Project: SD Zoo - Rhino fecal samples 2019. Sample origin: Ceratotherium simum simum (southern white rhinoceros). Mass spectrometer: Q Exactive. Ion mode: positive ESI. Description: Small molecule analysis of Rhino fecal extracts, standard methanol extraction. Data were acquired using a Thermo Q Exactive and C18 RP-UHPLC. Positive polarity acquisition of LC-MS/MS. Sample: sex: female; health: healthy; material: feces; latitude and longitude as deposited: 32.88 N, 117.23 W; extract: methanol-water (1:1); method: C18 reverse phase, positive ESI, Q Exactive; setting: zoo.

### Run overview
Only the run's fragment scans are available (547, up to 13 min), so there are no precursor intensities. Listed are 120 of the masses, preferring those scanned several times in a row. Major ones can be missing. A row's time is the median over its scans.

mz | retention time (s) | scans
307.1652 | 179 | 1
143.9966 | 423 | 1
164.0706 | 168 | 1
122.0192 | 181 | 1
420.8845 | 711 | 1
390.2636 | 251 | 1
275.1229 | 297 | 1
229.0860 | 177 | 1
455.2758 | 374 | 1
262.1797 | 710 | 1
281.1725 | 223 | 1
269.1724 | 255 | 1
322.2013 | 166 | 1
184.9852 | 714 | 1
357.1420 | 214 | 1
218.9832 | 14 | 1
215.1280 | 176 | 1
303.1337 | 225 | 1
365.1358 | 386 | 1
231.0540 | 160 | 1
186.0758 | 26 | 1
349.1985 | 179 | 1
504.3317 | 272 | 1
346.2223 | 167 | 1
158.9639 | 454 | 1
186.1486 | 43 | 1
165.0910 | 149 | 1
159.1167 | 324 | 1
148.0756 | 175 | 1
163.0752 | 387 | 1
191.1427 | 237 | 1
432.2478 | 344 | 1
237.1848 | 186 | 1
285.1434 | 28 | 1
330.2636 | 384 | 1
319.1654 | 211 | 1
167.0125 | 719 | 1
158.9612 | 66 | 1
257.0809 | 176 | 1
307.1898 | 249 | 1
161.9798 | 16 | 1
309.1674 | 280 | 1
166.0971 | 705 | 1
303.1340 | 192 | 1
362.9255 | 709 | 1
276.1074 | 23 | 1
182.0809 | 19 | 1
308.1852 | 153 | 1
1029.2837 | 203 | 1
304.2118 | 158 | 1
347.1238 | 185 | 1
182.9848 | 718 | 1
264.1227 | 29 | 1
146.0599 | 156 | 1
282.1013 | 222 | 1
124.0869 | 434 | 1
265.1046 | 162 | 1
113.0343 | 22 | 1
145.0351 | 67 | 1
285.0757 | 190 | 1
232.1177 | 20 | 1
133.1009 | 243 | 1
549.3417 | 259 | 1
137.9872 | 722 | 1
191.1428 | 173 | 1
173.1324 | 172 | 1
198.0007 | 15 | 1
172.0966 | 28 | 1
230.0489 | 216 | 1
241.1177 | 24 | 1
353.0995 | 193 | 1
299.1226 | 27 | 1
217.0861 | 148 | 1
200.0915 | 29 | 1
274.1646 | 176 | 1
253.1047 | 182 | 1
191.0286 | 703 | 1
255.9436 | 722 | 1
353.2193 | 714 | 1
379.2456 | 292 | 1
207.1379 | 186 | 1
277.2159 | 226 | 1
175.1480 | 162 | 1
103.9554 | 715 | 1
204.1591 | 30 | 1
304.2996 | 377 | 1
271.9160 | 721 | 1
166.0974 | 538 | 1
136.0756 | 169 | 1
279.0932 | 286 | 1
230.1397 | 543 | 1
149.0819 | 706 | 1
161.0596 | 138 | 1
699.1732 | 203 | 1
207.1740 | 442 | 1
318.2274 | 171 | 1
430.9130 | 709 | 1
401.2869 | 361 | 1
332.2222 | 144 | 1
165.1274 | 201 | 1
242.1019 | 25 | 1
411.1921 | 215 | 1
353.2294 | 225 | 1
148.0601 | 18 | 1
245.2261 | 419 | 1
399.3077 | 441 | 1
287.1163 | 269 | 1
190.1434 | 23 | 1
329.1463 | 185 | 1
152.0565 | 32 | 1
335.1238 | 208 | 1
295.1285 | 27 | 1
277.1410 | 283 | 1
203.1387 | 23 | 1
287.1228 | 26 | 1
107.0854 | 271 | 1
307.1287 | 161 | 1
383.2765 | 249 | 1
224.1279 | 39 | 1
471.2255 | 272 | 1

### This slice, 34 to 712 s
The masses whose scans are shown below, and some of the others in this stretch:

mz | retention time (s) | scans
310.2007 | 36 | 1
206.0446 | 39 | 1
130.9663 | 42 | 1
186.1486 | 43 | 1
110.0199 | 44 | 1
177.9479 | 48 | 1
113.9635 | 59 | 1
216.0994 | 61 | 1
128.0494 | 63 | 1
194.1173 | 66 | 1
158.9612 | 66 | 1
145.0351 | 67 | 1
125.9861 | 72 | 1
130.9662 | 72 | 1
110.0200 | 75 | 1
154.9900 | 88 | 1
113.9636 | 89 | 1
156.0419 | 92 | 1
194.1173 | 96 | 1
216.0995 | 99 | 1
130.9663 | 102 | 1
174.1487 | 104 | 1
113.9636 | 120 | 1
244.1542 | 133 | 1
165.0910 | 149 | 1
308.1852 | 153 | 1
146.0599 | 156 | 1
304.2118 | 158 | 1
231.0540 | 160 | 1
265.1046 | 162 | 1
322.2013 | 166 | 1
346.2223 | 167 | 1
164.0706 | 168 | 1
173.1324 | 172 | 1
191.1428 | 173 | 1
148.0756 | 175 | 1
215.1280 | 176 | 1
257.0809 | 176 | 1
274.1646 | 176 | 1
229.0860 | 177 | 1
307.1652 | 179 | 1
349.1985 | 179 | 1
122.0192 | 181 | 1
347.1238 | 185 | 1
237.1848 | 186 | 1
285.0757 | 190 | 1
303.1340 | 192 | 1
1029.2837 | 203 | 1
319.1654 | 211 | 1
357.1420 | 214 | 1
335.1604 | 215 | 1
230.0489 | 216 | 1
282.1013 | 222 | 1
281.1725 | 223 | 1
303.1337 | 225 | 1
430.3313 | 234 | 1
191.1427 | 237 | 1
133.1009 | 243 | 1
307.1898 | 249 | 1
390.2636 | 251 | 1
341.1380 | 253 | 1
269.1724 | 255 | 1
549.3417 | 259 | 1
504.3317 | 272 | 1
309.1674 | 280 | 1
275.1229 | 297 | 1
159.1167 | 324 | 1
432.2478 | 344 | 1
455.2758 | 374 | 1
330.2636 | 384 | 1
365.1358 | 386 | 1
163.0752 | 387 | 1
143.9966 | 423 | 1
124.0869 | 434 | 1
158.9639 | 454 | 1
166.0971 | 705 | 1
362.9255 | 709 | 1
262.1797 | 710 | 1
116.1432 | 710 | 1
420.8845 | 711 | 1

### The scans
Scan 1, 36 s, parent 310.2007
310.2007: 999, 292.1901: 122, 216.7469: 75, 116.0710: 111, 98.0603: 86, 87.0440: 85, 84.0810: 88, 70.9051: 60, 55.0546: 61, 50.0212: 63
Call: Ion formula C17H28NO4+; adduct and structure open.
Possible structures for C17H27NO4 [M+H]+ (probability): Cyclizidine C, CC(C=CC1CC1)=CC1C(O)C(C)(O)C2C(O)C(O)CCN12, p=12%; not listed, p=88%
Assigned peaks: 55.0546 C4H7+; 84.0810 C5H10N+; 87.0440 C4H7O2+; 98.0603 C5H8NO+; 116.0710 C5H10NO2+; 292.1901 C17H26NO3+ (loss of H2O); 310.2007 C17H28NO4+ (precursor)

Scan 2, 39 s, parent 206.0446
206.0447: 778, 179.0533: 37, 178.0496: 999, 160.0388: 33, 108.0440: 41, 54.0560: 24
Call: C10H8NO4+; most likely C10H7NO4 as [M+H]+. No structure assigned.
Assigned peaks: 108.0440 C6H6NO+ (loss of C4H2O3); 178.0496 C9H8NO3+ (loss of CO); 206.0447 C10H8NO4+ (precursor)

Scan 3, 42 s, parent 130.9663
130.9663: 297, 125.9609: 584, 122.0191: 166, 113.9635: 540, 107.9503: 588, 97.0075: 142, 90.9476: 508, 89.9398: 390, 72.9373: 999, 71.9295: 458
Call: Reads as inorganic or metal-containing ion.

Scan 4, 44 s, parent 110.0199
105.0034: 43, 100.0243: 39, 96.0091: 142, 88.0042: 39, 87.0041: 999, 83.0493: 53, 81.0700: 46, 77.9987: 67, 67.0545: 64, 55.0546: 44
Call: Reads as inorganic or metal-containing ion. This scan alone may not settle the call.

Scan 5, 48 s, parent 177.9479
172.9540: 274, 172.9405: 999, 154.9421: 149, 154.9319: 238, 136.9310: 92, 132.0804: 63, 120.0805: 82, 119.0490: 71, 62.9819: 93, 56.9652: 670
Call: Reads as inorganic or metal-containing ion.

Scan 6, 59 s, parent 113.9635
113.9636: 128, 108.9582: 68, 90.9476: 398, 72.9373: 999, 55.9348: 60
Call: Reads as inorganic or metal-containing ion.

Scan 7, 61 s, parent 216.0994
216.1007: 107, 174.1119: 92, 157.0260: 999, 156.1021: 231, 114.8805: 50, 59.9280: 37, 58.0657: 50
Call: C11H15NNaO2+; most likely C11H15NO2 as [M+Na]+. No structure assigned. This scan alone may not settle the call.
Assigned peaks: 58.0657 C3H8N+; 156.1021 C8H14NO2+ (loss of C3HNa); 157.0260 C8H6NaO2+ (loss of C3H9N); 216.1007 C11H15NNaO2+ (precursor)

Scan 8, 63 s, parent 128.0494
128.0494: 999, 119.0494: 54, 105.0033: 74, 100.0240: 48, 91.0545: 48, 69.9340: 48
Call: Ion formula probably C9H6N+. Another ion of the same compound would help confirm this.

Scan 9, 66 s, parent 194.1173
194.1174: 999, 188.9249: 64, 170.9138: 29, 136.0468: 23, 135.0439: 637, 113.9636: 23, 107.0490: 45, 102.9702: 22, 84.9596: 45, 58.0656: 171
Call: Tentatively (4-carboxyphenyl)methyl-trimethylazanium, C[N+](C)(C)Cc1ccc(C(=O)O)cc1 (C11H16NO2, [M]+).
Possible structures for C11H16NO2 [M]+ (probability): (4-carboxyphenyl)methyl-trimethylazanium, C[N+](C)(C)Cc1ccc(C(=O)O)cc1, p=56%; (3-carboxyphenyl)methyl-trimethylazanium, C[N+](C)(C)Cc1cccc(C(=O)O)c1, p=6%; not listed, p=38%
Assigned peaks: 58.0656 C3H8N+; 107.0490 C7H7O+ (loss of C4H9NO); 135.0439 C8H7O2+ (loss of C3H9N); 194.1174 C11H16NO2+ (precursor)

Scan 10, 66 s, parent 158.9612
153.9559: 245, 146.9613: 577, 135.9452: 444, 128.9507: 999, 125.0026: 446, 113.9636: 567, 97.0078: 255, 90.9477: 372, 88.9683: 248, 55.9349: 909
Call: Reads as inorganic or metal-containing ion.

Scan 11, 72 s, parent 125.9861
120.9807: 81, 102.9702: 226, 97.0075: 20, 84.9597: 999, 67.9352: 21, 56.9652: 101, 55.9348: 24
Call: Likely calcium adduct ion: CaC3H4NO2+.

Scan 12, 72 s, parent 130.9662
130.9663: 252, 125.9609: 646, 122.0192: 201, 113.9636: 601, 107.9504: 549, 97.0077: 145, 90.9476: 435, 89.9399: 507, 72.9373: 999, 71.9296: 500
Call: Reads as inorganic or metal-containing ion.

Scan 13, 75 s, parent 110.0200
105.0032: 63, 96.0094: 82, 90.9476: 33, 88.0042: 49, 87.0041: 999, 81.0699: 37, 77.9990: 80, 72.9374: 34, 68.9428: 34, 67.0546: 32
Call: Reads as inorganic or metal-containing ion. This scan alone may not settle the call.

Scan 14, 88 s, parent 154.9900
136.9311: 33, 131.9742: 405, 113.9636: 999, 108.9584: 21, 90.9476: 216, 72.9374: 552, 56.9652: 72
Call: Reads as inorganic or metal-containing ion.

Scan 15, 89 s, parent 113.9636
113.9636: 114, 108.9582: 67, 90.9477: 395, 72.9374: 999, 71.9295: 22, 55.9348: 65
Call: Reads as inorganic or metal-containing ion.

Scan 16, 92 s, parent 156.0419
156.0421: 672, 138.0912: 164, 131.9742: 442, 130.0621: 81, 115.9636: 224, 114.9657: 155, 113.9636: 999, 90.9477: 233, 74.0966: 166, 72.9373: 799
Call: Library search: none. No formula scored well.

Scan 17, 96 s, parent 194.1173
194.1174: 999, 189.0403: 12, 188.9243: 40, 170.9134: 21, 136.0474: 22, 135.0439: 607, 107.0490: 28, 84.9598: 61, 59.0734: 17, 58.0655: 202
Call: Tentatively (4-carboxyphenyl)methyl-trimethylazanium, C[N+](C)(C)Cc1ccc(C(=O)O)cc1 (C11H16NO2, [M]+).
Possible structures for C11H16NO2 [M]+ (probability): (4-carboxyphenyl)methyl-trimethylazanium, C[N+](C)(C)Cc1ccc(C(=O)O)cc1, p=56%; (3-carboxyphenyl)methyl-trimethylazanium, C[N+](C)(C)Cc1cccc(C(=O)O)c1, p=6%; not listed, p=38%
Assigned peaks: 58.0655 C3H8N+; 107.0490 C7H7O+ (loss of C4H9NO); 135.0439 C8H7O2+ (loss of C3H9N); 194.1174 C11H16NO2+ (precursor)

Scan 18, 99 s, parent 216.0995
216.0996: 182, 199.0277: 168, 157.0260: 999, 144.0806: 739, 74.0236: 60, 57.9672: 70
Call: Ion formula probably C11H15NNaO2+.
Possible structures for C11H15NO2 [M+Na]+ (probability): 2-phenyl-2-(trimethylazaniumyl)acetate, C[N+](C)(C)C(C(=O)[O-])c1ccccc1, p=10%; not listed, p=90%
Assigned peaks: 74.0236 C2H4NO2+; 144.0806 C10H10N+; 157.0260 C8H6NaO2+ (loss of C3H9N); 216.0996 C11H15NNaO2+ (precursor)

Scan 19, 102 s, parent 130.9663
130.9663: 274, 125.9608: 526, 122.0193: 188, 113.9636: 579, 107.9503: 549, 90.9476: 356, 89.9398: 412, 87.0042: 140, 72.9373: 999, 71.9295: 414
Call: Reads as inorganic or metal-containing ion.

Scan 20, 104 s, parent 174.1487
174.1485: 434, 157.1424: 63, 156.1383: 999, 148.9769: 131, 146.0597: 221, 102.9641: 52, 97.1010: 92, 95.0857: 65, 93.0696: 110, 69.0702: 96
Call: Tentatively 9-aminononanoic acid, NCCCCCCCCC(=O)O (C9H19NO2, [M+H]+).
Possible structures for C9H19NO2 [M+H]+ (probability): 9-aminononanoic acid, NCCCCCCCCC(=O)O, p=64%; not listed, p=36%
Assigned peaks: 69.0702 C5H9+; 93.0696 C7H9+; 95.0857 C7H11+; 97.1010 C7H13+ (loss of C2H7NO2); 156.1383 C9H18NO+ (loss of H2O); 174.1485 C9H20NO2+ (precursor)

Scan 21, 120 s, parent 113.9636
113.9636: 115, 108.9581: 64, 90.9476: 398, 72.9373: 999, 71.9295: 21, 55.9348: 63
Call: Reads as inorganic or metal-containing ion.

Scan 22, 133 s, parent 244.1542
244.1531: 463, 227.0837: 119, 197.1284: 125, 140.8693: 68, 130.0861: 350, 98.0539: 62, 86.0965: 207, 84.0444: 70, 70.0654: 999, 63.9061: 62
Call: Ion formula C12H22NO4+; adduct and structure open.
Assigned peaks: 70.0654 C4H8N+; 84.0444 C4H6NO+; 86.0965 C5H12N+; 130.0861 C6H12NO2+; 244.1531 C12H22NO4+ (precursor)

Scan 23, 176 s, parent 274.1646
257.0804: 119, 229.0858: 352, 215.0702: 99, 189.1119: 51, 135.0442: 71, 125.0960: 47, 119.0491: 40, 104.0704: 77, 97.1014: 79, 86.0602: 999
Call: C13H24NO5+; most likely C13H23NO5 as [M+H]+. No structure assigned.
Possible structures for C13H23NO5 [M+H]+ (probability): 9-(3-carboxypropylamino)-9-oxononanoic acid, O=C(O)CCCCCCCC(=O)NCCCC(=O)O (in silico), p=22%; not listed, p=78%
Assigned peaks: 86.0602 C4H8NO+; 97.1014 C7H13+; 104.0704 C4H10NO2+; 119.0491 C8H7O+; 125.0960 C8H13O+; 135.0442 C8H7O2+; 189.1119 C9H17O4+ (loss of C4H7NO)

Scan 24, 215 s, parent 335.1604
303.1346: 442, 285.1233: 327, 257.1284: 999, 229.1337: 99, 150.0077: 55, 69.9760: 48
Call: C17H23N2O5+; most likely C17H22N2O5 as [M+H]+. No structure assigned.
Assigned peaks: 229.1337 C14H17N2O+; 257.1284 C15H17N2O2+ (loss of C2H6O3); 285.1233 C16H17N2O3+; 303.1346 C16H19N2O4+ (loss of CH4O)

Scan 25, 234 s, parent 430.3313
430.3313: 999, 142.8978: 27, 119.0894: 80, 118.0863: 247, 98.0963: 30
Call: Ion formula C27H44NO3+; adduct and structure open.
Assigned peaks: 98.0963 C6H12N+; 118.0863 C5H12NO2+; 430.3313 C27H44NO3+ (precursor)

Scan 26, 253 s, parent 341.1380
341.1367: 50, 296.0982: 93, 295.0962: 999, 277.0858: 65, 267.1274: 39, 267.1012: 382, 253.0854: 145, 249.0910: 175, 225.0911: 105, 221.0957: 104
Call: Ion formula C20H21O5+; adduct and structure open.
Assigned peaks: 221.0957 C16H13O+; 225.0911 C15H13O2+; 249.0910 C17H13O2+ (loss of C3H8O3); 253.0854 C16H13O3+ (loss of C4H8O2); 267.1012 C17H15O3+ (loss of C3H6O2); 277.0858 C18H13O3+; 295.0962 C18H15O4+ (loss of C2H6O); 341.1367 C20H21O5+ (precursor)

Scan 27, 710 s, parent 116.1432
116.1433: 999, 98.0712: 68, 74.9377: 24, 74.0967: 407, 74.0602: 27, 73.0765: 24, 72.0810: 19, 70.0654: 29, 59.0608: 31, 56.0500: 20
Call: C7H18N+; most likely C7H17N as [M+H]+. No structure assigned.
Assigned peaks: 72.0810 C4H10N+ (loss of C3H8); 74.0967 C4H12N+ (loss of C3H6); 116.1433 C7H18N+ (precursor)

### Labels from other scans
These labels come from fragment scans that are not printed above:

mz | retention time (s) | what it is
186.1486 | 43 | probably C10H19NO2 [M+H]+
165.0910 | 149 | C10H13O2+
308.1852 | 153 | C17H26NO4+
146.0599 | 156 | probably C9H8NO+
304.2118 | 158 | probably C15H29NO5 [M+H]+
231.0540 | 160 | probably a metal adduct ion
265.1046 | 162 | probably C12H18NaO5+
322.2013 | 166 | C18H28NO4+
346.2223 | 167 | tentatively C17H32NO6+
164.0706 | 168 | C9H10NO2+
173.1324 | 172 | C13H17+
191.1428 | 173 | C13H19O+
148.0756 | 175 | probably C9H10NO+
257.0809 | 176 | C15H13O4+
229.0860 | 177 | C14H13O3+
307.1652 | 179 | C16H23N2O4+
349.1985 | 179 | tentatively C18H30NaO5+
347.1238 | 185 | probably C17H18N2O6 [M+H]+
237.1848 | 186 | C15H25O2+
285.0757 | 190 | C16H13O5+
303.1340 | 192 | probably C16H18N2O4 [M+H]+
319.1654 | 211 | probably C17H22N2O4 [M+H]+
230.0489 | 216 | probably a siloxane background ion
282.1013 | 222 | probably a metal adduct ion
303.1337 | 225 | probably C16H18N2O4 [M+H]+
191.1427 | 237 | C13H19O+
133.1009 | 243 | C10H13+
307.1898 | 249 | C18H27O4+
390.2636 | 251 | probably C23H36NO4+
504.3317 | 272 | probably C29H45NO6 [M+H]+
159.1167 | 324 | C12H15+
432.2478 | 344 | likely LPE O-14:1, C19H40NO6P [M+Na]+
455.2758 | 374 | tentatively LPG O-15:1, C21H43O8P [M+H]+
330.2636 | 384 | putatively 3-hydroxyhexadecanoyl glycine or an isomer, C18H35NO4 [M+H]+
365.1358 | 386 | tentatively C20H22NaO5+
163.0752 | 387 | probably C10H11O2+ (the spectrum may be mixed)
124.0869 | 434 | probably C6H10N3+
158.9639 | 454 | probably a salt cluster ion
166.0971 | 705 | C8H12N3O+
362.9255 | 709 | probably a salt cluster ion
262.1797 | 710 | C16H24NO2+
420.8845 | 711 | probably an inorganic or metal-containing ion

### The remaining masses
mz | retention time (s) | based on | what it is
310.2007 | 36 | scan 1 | C17H28NO4+
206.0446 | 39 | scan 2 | probably C10H7NO4 [M+H]+
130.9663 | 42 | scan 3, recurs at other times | probably an inorganic or metal-containing ion (perhaps background, or a peak's tail)
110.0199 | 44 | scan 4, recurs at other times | probably an inorganic or metal-containing ion (perhaps background, or a peak's tail)
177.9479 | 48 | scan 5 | probably an inorganic or metal-containing ion
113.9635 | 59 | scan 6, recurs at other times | probably an inorganic or metal-containing ion (perhaps background, or a peak's tail)
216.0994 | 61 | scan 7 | probably C11H15NO2 [M+Na]+
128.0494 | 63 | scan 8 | tentatively C9H6N+
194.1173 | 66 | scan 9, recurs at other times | tentatively (4-carboxyphenyl)methyl-trimethylazanium, C11H16NO2 [M]+, usually a lab contaminant (perhaps background, or a peak's tail)
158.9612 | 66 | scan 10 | probably an inorganic or metal-containing ion
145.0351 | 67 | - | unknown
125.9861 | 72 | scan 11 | probably a calcium adduct ion
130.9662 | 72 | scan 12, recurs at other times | probably an inorganic or metal-containing ion (perhaps background, or a peak's tail)
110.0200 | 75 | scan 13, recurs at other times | probably an inorganic or metal-containing ion (perhaps background, or a peak's tail)
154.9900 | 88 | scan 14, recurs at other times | probably an inorganic or metal-containing ion (perhaps background, or a peak's tail)
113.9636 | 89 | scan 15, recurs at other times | probably an inorganic or metal-containing ion (perhaps background, or a peak's tail)
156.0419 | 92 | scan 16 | unknown
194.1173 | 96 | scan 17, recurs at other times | tentatively (4-carboxyphenyl)methyl-trimethylazanium, C11H16NO2 [M]+, usually a lab contaminant (perhaps background, or a peak's tail)
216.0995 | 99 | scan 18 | tentatively C11H15NNaO2+
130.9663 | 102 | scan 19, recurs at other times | probably an inorganic or metal-containing ion (perhaps background, or a peak's tail)
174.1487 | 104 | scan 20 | tentatively 9-aminononanoic acid, C9H19NO2 [M+H]+
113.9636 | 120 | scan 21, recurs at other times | probably an inorganic or metal-containing ion (perhaps background, or a peak's tail)
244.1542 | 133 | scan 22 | C12H22NO4+
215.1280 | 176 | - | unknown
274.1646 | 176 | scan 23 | probably C13H23NO5 [M+H]+
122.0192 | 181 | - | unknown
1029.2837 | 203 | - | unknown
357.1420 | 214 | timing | probably [M+Na]+ of the molecule that gives 335.1604 (C17H22N2O5)
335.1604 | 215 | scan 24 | probably C17H22N2O5 [M+H]+
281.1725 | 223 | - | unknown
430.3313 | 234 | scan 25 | C27H44NO3+
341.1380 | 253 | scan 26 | C20H21O5+
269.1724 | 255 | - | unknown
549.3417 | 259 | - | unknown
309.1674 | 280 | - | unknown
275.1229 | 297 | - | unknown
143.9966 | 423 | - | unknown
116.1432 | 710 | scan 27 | probably C7H17N [M+H]+

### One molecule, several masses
- At 215 s, 2 masses probably come from one molecule, C17H22N2O5: 335.1604 [M+H]+ and 357.1420 [M+Na]+.